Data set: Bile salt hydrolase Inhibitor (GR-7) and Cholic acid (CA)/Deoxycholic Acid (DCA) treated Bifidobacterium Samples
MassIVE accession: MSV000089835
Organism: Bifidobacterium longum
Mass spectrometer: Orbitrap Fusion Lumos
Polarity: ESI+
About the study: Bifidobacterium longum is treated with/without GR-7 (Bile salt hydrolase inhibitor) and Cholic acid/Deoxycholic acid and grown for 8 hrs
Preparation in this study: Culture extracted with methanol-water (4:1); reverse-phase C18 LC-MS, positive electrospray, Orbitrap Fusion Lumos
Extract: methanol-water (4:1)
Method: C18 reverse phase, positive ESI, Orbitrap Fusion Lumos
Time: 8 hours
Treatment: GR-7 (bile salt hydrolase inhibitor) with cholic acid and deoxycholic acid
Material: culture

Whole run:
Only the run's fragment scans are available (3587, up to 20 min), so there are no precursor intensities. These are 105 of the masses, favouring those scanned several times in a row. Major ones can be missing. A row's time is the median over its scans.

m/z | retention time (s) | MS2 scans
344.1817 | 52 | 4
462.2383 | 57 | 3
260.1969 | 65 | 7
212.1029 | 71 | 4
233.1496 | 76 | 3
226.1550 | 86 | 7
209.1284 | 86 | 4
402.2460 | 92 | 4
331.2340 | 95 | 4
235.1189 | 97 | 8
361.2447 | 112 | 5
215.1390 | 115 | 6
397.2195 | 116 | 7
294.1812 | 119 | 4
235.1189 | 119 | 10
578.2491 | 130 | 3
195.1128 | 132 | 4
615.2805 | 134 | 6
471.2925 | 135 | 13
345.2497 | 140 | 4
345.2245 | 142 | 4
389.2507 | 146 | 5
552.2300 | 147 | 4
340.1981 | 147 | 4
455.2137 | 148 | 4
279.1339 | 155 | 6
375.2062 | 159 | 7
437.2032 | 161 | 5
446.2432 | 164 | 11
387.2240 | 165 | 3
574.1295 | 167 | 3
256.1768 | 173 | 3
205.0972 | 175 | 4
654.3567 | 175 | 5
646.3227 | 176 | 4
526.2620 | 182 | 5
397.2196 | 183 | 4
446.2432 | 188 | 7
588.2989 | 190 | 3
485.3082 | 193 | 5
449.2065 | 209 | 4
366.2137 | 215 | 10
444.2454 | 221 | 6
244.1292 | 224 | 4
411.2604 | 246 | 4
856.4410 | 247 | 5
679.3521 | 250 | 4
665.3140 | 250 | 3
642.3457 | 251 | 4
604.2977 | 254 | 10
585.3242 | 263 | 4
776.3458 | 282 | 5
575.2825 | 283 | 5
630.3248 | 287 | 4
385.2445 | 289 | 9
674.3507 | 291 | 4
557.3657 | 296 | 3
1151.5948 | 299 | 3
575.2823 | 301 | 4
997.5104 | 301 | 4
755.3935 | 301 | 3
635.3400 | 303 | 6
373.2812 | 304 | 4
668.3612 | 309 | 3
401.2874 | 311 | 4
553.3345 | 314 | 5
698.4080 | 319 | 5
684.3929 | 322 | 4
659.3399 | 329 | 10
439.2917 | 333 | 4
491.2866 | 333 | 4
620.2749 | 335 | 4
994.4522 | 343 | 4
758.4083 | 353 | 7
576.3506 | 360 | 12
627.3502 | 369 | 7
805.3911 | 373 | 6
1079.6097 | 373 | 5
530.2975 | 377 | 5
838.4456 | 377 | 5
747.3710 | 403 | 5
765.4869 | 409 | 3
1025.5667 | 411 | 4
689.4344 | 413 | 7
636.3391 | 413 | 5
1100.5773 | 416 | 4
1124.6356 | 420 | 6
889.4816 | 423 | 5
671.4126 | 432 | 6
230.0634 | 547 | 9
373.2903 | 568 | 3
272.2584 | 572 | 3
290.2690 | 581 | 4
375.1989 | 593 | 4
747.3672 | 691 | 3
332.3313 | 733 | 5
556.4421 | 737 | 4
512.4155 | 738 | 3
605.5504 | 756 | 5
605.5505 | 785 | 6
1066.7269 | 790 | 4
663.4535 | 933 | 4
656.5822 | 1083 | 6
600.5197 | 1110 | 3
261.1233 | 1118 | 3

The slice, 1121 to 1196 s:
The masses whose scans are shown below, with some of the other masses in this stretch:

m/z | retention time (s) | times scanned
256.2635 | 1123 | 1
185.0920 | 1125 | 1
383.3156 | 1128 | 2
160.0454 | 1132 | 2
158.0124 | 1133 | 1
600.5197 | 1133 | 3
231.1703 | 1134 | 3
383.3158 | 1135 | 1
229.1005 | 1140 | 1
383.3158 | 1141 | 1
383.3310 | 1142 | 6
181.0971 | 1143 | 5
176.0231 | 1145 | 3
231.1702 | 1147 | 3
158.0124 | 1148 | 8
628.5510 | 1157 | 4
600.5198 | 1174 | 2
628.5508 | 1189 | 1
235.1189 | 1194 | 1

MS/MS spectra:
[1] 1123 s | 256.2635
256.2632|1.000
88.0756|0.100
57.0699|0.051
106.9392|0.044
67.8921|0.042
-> Ion C16H34NO+, likely [M+H]+ of C16H33NO; structure open. (p = 0.90).
Chance of each structure for C16H33NO [M+H]+: 4-Dodecylmorpholine, CCCCCCCCCCCCN1CCOCC1 (42%); not listed (58%)
Peaks: m/z 256.2632 C16H34NO+ precursor; m/z 88.0756 C4H10NO+; m/z 57.0699 C4H9+

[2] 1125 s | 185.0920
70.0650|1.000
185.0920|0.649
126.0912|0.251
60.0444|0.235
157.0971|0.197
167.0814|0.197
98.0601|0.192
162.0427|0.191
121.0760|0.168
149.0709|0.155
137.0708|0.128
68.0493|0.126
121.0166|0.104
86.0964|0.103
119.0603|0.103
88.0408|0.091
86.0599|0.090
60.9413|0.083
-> Ion C8H13N2O3+, likely [M+H]+ of C8H12N2O3; structure open. (p = 0.83).
Chance of each structure for C8H12N2O3 [M+H]+: O=C1NC(CO)C(=O)N2CCCC12 (39%); not listed (61%)
Peaks: m/z 185.0920 C8H13N2O3+ precursor; m/z 167.0814 C8H11N2O2+ (H2O lost); m/z 157.0971 C7H13N2O2+ (CO lost); m/z 149.0709 C8H9N2O+ (2 H2O lost); m/z 137.0708 C7H9N2O+ (CH4O2 lost); m/z 126.0912 C7H12NO+ (CHNO2 lost); m/z 121.0760 C7H9N2+ (CH2O2 + H2O lost); m/z 119.0603 C7H7N2+; m/z 98.0601 C5H8NO+ (C3H5NO2 lost); m/z 86.0964 C5H12N+ (C3HNO3 lost); m/z 86.0599 C4H8NO+ (C4H5NO2 lost); m/z 70.0650 C4H8N+; m/z 68.0493 C4H6N+; m/z 60.0444 C2H6NO+

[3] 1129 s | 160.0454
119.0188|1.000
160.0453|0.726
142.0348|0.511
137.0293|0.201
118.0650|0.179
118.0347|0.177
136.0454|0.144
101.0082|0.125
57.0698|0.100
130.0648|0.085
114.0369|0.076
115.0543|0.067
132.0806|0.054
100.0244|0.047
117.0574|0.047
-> Likely magnesium adduct ion: MgC4H10NO4+. (p = 0.59)

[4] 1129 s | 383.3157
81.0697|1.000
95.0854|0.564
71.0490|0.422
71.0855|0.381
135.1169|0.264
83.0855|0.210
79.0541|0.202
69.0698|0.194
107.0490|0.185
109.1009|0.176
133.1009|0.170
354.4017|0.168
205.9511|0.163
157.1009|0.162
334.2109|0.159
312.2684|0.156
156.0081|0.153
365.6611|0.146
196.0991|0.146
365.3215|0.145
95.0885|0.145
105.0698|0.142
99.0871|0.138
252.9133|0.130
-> Ion C23H43O4+, likely [M+H]+ of C23H42O4; structure open. (p = 0.81).
Peaks: m/z 157.1009 C12H13+; m/z 135.1169 C10H15+; m/z 133.1009 C10H13+; m/z 109.1009 C8H13+; m/z 107.0490 C7H7O+; m/z 105.0698 C8H9+; m/z 95.0854 C7H11+; m/z 83.0855 C6H11+; m/z 81.0697 C6H9+; m/z 79.0541 C6H7+; m/z 71.0855 C5H11+; m/z 71.0490 C4H7O+; m/z 69.0698 C5H9+

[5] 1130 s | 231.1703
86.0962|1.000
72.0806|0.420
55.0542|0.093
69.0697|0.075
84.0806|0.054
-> Tentatively H-Ile-Val-OH, CCC(C)C(N)C(=O)NC(C(=O)O)C(C)C or a related isomer (C11H22N2O3, [M+H]+). (p = 0.57). Class: Carboxylic acids and derivatives.
Chance of each structure for C11H22N2O3 [M+H]+: H-Ile-Val-OH, CCC(C)C(N)C(=O)NC(C(=O)O)C(C)C (26%); Leucylvaline, CC(C)CC(N)C(=O)NC(C(=O)O)C(C)C (6%); not listed (68%)
Peaks: m/z 86.0962 C5H12N+; m/z 84.0806 C5H10N+; m/z 72.0806 C4H10N+; m/z 69.0697 C5H9+; m/z 55.0542 C4H7+

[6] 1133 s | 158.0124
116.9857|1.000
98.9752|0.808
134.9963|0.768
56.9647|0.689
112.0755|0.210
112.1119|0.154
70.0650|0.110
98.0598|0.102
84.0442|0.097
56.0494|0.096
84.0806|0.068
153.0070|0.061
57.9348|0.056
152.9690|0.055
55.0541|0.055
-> Likely calcium adduct ion: CaC4H8NO3+. (p = 0.71)

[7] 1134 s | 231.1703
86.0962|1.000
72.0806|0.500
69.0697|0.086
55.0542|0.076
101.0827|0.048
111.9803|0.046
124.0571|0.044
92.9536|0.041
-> Tentatively H-Ile-Val-OH, CCC(C)C(N)C(=O)NC(C(=O)O)C(C)C or a related isomer (C11H22N2O3, [M+H]+). (p = 0.56).
Chance of each structure for C11H22N2O3 [M+H]+: H-Ile-Val-OH, CCC(C)C(N)C(=O)NC(C(=O)O)C(C)C (25%); Leucylvaline, CC(C)CC(N)C(=O)NC(C(=O)O)C(C)C (6%); not listed (69%)
Peaks: m/z 86.0962 C5H12N+; m/z 72.0806 C4H10N+; m/z 69.0697 C5H9+; m/z 55.0542 C4H7+

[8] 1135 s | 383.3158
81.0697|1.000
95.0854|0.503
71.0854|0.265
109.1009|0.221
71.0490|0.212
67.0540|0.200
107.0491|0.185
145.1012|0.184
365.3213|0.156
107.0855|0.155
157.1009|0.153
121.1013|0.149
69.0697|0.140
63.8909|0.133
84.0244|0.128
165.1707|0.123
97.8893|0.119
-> Ion C23H43O4+, likely [M+H]+ of C23H42O4; structure open. (p = 0.83).
Peaks: m/z 157.1009 C12H13+; m/z 145.1012 C11H13+; m/z 121.1013 C9H13+; m/z 109.1009 C8H13+; m/z 107.0855 C8H11+; m/z 107.0491 C7H7O+; m/z 95.0854 C7H11+; m/z 81.0697 C6H9+; m/z 71.0854 C5H11+; m/z 71.0490 C4H7O+; m/z 69.0697 C5H9+; m/z 67.0540 C5H7+

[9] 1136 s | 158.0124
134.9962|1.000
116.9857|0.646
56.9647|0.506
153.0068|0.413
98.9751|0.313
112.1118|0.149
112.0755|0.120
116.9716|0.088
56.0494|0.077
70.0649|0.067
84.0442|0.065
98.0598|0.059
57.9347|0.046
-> Likely calcium adduct ion: CaC4H8NO3+. (p = 0.71)

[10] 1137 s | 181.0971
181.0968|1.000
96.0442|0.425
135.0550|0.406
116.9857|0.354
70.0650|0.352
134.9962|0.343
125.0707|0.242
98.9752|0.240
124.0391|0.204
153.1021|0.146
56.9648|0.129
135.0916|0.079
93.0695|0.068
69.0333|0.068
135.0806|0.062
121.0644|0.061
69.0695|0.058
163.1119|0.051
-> Ion formula C9H13N2O2+; adduct and structure open. A better scan would help confirm this. (p = 0.95).
Peaks: m/z 181.0968 C9H13N2O2+ precursor; m/z 153.1021 C8H13N2O+ (CO lost); m/z 135.0916 C8H11N2+ (CH2O2 lost); m/z 135.0550 C7H7N2O+ (C2H6O lost); m/z 125.0707 C6H9N2O+ (C3H4O lost); m/z 124.0391 C6H6NO2+ (C3H7N lost); m/z 121.0644 C8H9O+ (CH4N2O lost); m/z 96.0442 C5H6NO+ (C4H7NO lost); m/z 93.0695 C7H9+ (C2H4N2O2 lost); m/z 70.0650 C4H8N+; m/z 69.0695 C5H9+; m/z 69.0333 C4H5O+

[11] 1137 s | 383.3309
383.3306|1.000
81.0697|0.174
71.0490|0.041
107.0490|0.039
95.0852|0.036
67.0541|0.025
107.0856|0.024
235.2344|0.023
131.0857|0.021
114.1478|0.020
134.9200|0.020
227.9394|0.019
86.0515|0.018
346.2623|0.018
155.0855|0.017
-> Tentative composition C27H43O+. (p = 0.79).
Chance of each structure: 3,5-cholestadien-7-one, CC(C)CCCC(C)C1CCC2C3C(=O)C=C4C=CCCC4(C)C3CCC12C as [M+H]+ (17%); CC(C)CCCC(C)C1CCC2C3C(C=O)=C4C=CCCC4(C)C3CCC12C as [M+H]+ (4%); CC(C=O)CCCC(C)C1CCC2C3C=CC4=CCCCC4(C)C3CCC12C as [M+H]+ (4%); CC(C)CCCC(C)C1CCC2C3C(O)C4OC45CC(O)CCC5(C)C3CCC12C as [M+H-2H2O]+ (3%); not listed (72%)
Peaks: m/z 383.3306 C27H43O+ precursor; m/z 155.0855 C12H11+; m/z 131.0857 C10H11+; m/z 107.0856 C8H11+; m/z 107.0490 C7H7O+; m/z 95.0852 C7H11+; m/z 81.0697 C6H9+; m/z 71.0490 C4H7O+; m/z 67.0541 C5H7+

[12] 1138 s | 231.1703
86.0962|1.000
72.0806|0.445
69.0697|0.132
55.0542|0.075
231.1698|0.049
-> Tentatively H-Ile-Val-OH, CCC(C)C(N)C(=O)NC(C(=O)O)C(C)C or a related isomer (C11H22N2O3, [M+H]+). (p = 0.56). Class: Carboxylic acids and derivatives.
Chance of each structure for C11H22N2O3 [M+H]+: H-Ile-Val-OH, CCC(C)C(N)C(=O)NC(C(=O)O)C(C)C (25%); Leucylvaline, CC(C)CC(N)C(=O)NC(C(=O)O)C(C)C (6%); not listed (69%)
Peaks: m/z 231.1698 C11H23N2O3+ precursor; m/z 86.0962 C5H12N+; m/z 72.0806 C4H10N+; m/z 69.0697 C5H9+; m/z 55.0542 C4H7+

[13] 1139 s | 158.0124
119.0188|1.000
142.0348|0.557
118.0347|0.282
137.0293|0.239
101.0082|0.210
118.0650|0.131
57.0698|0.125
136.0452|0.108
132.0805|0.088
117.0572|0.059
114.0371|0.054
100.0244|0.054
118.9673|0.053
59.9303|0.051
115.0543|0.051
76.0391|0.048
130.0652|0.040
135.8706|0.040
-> Likely calcium adduct ion: CaC4H8NO3+. A better scan would help confirm this. (p = 0.70)

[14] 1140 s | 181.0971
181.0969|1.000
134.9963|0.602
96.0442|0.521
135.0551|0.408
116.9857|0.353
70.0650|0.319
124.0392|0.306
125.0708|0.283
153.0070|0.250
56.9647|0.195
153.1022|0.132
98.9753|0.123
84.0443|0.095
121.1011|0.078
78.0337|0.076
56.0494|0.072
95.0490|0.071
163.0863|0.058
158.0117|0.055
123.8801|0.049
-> Ion formula C9H13N2O2+; adduct and structure open. A better scan would help confirm this. (p = 0.95).
Peaks: m/z 181.0969 C9H13N2O2+ precursor; m/z 163.0863 C9H11N2O+ (H2O lost); m/z 153.1022 C8H13N2O+ (CO lost); m/z 135.0551 C7H7N2O+ (C2H6O lost); m/z 125.0708 C6H9N2O+ (C3H4O lost); m/z 124.0392 C6H6NO2+ (C3H7N lost); m/z 96.0442 C5H6NO+ (C4H7NO lost); m/z 95.0490 C6H7O+ (C3H6N2O lost); m/z 84.0443 C4H6NO+ (C5H7NO lost); m/z 78.0337 C5H4N+; m/z 70.0650 C4H8N+; m/z 56.0494 C3H6N+

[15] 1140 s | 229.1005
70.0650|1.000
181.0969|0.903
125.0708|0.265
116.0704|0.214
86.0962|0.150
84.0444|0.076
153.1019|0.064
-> Ion formula C10H17N2O2S+; adduct and structure open. (p = 1.00). Class: Carboxylic acids and derivatives.
Peaks: m/z 181.0969 C9H13N2O2+ (CH4S lost); m/z 153.1019 C8H13N2O+ (C2H4OS lost); m/z 125.0708 C6H9N2O+; m/z 116.0704 C5H10NO2+; m/z 86.0962 C5H12N+; m/z 84.0444 C4H6NO+; m/z 70.0650 C4H8N+

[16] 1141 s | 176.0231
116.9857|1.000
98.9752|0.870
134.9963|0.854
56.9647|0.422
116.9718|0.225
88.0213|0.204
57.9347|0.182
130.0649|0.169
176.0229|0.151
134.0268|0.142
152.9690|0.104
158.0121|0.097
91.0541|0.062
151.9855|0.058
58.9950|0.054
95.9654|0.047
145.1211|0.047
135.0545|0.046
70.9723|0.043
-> Reads as inorganic or metal-containing ion. (p = 0.80)

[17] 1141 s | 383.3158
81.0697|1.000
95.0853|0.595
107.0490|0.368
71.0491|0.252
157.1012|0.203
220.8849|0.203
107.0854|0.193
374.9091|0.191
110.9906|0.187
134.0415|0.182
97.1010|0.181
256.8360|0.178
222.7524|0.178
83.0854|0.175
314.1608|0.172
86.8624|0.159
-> Tentative composition C23H43O4+. A better scan would help confirm this. (p = 0.84).
Peaks: m/z 157.1012 C12H13+; m/z 107.0854 C8H11+; m/z 107.0490 C7H7O+; m/z 97.1010 C7H13+; m/z 95.0853 C7H11+; m/z 83.0854 C6H11+; m/z 81.0697 C6H9+; m/z 71.0491 C4H7O+

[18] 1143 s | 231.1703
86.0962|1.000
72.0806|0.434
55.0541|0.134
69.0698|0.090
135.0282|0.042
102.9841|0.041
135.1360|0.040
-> Tentatively H-Ile-Val-OH, CCC(C)C(N)C(=O)NC(C(=O)O)C(C)C or a related isomer (C11H22N2O3, [M+H]+). (p = 0.56). Class: Carboxylic acids and derivatives.
Chance of each structure for C11H22N2O3 [M+H]+: H-Ile-Val-OH, CCC(C)C(N)C(=O)NC(C(=O)O)C(C)C (25%); Leucylvaline, CC(C)CC(N)C(=O)NC(C(=O)O)C(C)C (6%); not listed (69%)
Peaks: m/z 86.0962 C5H12N+; m/z 72.0806 C4H10N+; m/z 69.0698 C5H9+; m/z 55.0541 C4H7+

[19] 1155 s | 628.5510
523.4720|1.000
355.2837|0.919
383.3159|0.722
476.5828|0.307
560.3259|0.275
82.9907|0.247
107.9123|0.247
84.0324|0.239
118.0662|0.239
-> Ion C37H74NO6+, likely [M+NH4]+ of C37H70O6; structure open. (p = 0.93). Class: Glycerolipids. A better scan would help confirm this.
Peaks: m/z 523.4720 C33H63O4+; m/z 383.3159 C23H43O4+; m/z 355.2837 C21H39O4+

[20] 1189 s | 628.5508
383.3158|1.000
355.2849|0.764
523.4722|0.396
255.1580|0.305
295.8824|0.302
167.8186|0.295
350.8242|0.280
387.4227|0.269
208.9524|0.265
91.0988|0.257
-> Tentative composition C37H74NO6+.
Peaks: m/z 523.4722 C33H63O4+; m/z 383.3158 C23H43O4+; m/z 355.2849 C21H39O4+; m/z 255.1580 C14H23O4+

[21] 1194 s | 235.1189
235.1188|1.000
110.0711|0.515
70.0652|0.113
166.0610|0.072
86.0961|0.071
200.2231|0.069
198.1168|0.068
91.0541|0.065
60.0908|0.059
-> [M+H]+ of C11H14N4O2, probably Cyclo(his-pro), O=C1C(Cc2cnc[nH]2)N=C(O)C2CCCN12. (p = 0.89). Class: Carboxylic acids and derivatives.
Chance of each structure: Cyclo(his-pro), O=C1C(Cc2cnc[nH]2)N=C(O)C2CCCN12 as [M+H]+ (89%); Pro-His, O=C(O)C(Cc1cnc[nH]1)NC(=O)C1CCCN1 as [M+H-H2O]+ (9%); not listed (2%)
Peaks: m/z 235.1188 C11H15N4O2+ precursor; m/z 166.0610 C7H8N3O2+ (C4H7N lost); m/z 110.0711 C5H8N3+ histidine immonium; m/z 91.0541 C7H7+; m/z 86.0961 C5H12N+; m/z 70.0652 C4H8N+ pyrrolinium (proline/pyrrolidine immonium)

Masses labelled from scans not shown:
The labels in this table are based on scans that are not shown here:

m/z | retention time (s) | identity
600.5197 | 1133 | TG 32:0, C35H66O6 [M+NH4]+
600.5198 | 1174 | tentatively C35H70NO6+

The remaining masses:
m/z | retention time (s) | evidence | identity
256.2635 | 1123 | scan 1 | probably C16H33NO [M+H]+
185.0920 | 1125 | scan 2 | probably C8H12N2O3 [M+H]+
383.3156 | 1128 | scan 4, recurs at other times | probably C23H42O4 [M+H]+ (perhaps background, or a peak's tail)
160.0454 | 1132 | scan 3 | probably a magnesium adduct ion
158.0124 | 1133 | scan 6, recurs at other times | probably a calcium adduct ion (perhaps background, or a peak's tail)
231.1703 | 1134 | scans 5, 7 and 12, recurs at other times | tentatively H-Ile-Val-OH or an isomer, C11H22N2O3 [M+H]+ (perhaps background, or a peak's tail)
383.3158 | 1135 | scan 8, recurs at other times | probably C23H42O4 [M+H]+ (perhaps background, or a peak's tail)
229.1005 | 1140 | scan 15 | C10H17N2O2S+
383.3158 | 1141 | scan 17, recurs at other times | tentatively C23H43O4+ (perhaps background, or a peak's tail)
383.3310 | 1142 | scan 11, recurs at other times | tentatively C27H43O+ (perhaps background, or a peak's tail)
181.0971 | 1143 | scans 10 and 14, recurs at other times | probably C9H13N2O2+ (perhaps background, or a peak's tail)
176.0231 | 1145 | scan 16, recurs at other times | probably an inorganic or metal-containing ion (perhaps background, or a peak's tail)
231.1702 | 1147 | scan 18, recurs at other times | tentatively H-Ile-Val-OH or an isomer, C11H22N2O3 [M+H]+ (perhaps background, or a peak's tail)
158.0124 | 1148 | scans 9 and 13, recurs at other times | probably a calcium adduct ion (perhaps background, or a peak's tail)
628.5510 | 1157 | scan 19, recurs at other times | probably C37H70O6 [M+NH4]+ (perhaps background, or a peak's tail)
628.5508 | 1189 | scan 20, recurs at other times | tentatively C37H74NO6+ (perhaps background, or a peak's tail)
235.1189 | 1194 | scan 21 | likely Cyclo(his-pro), C11H14N4O2 [M+H]+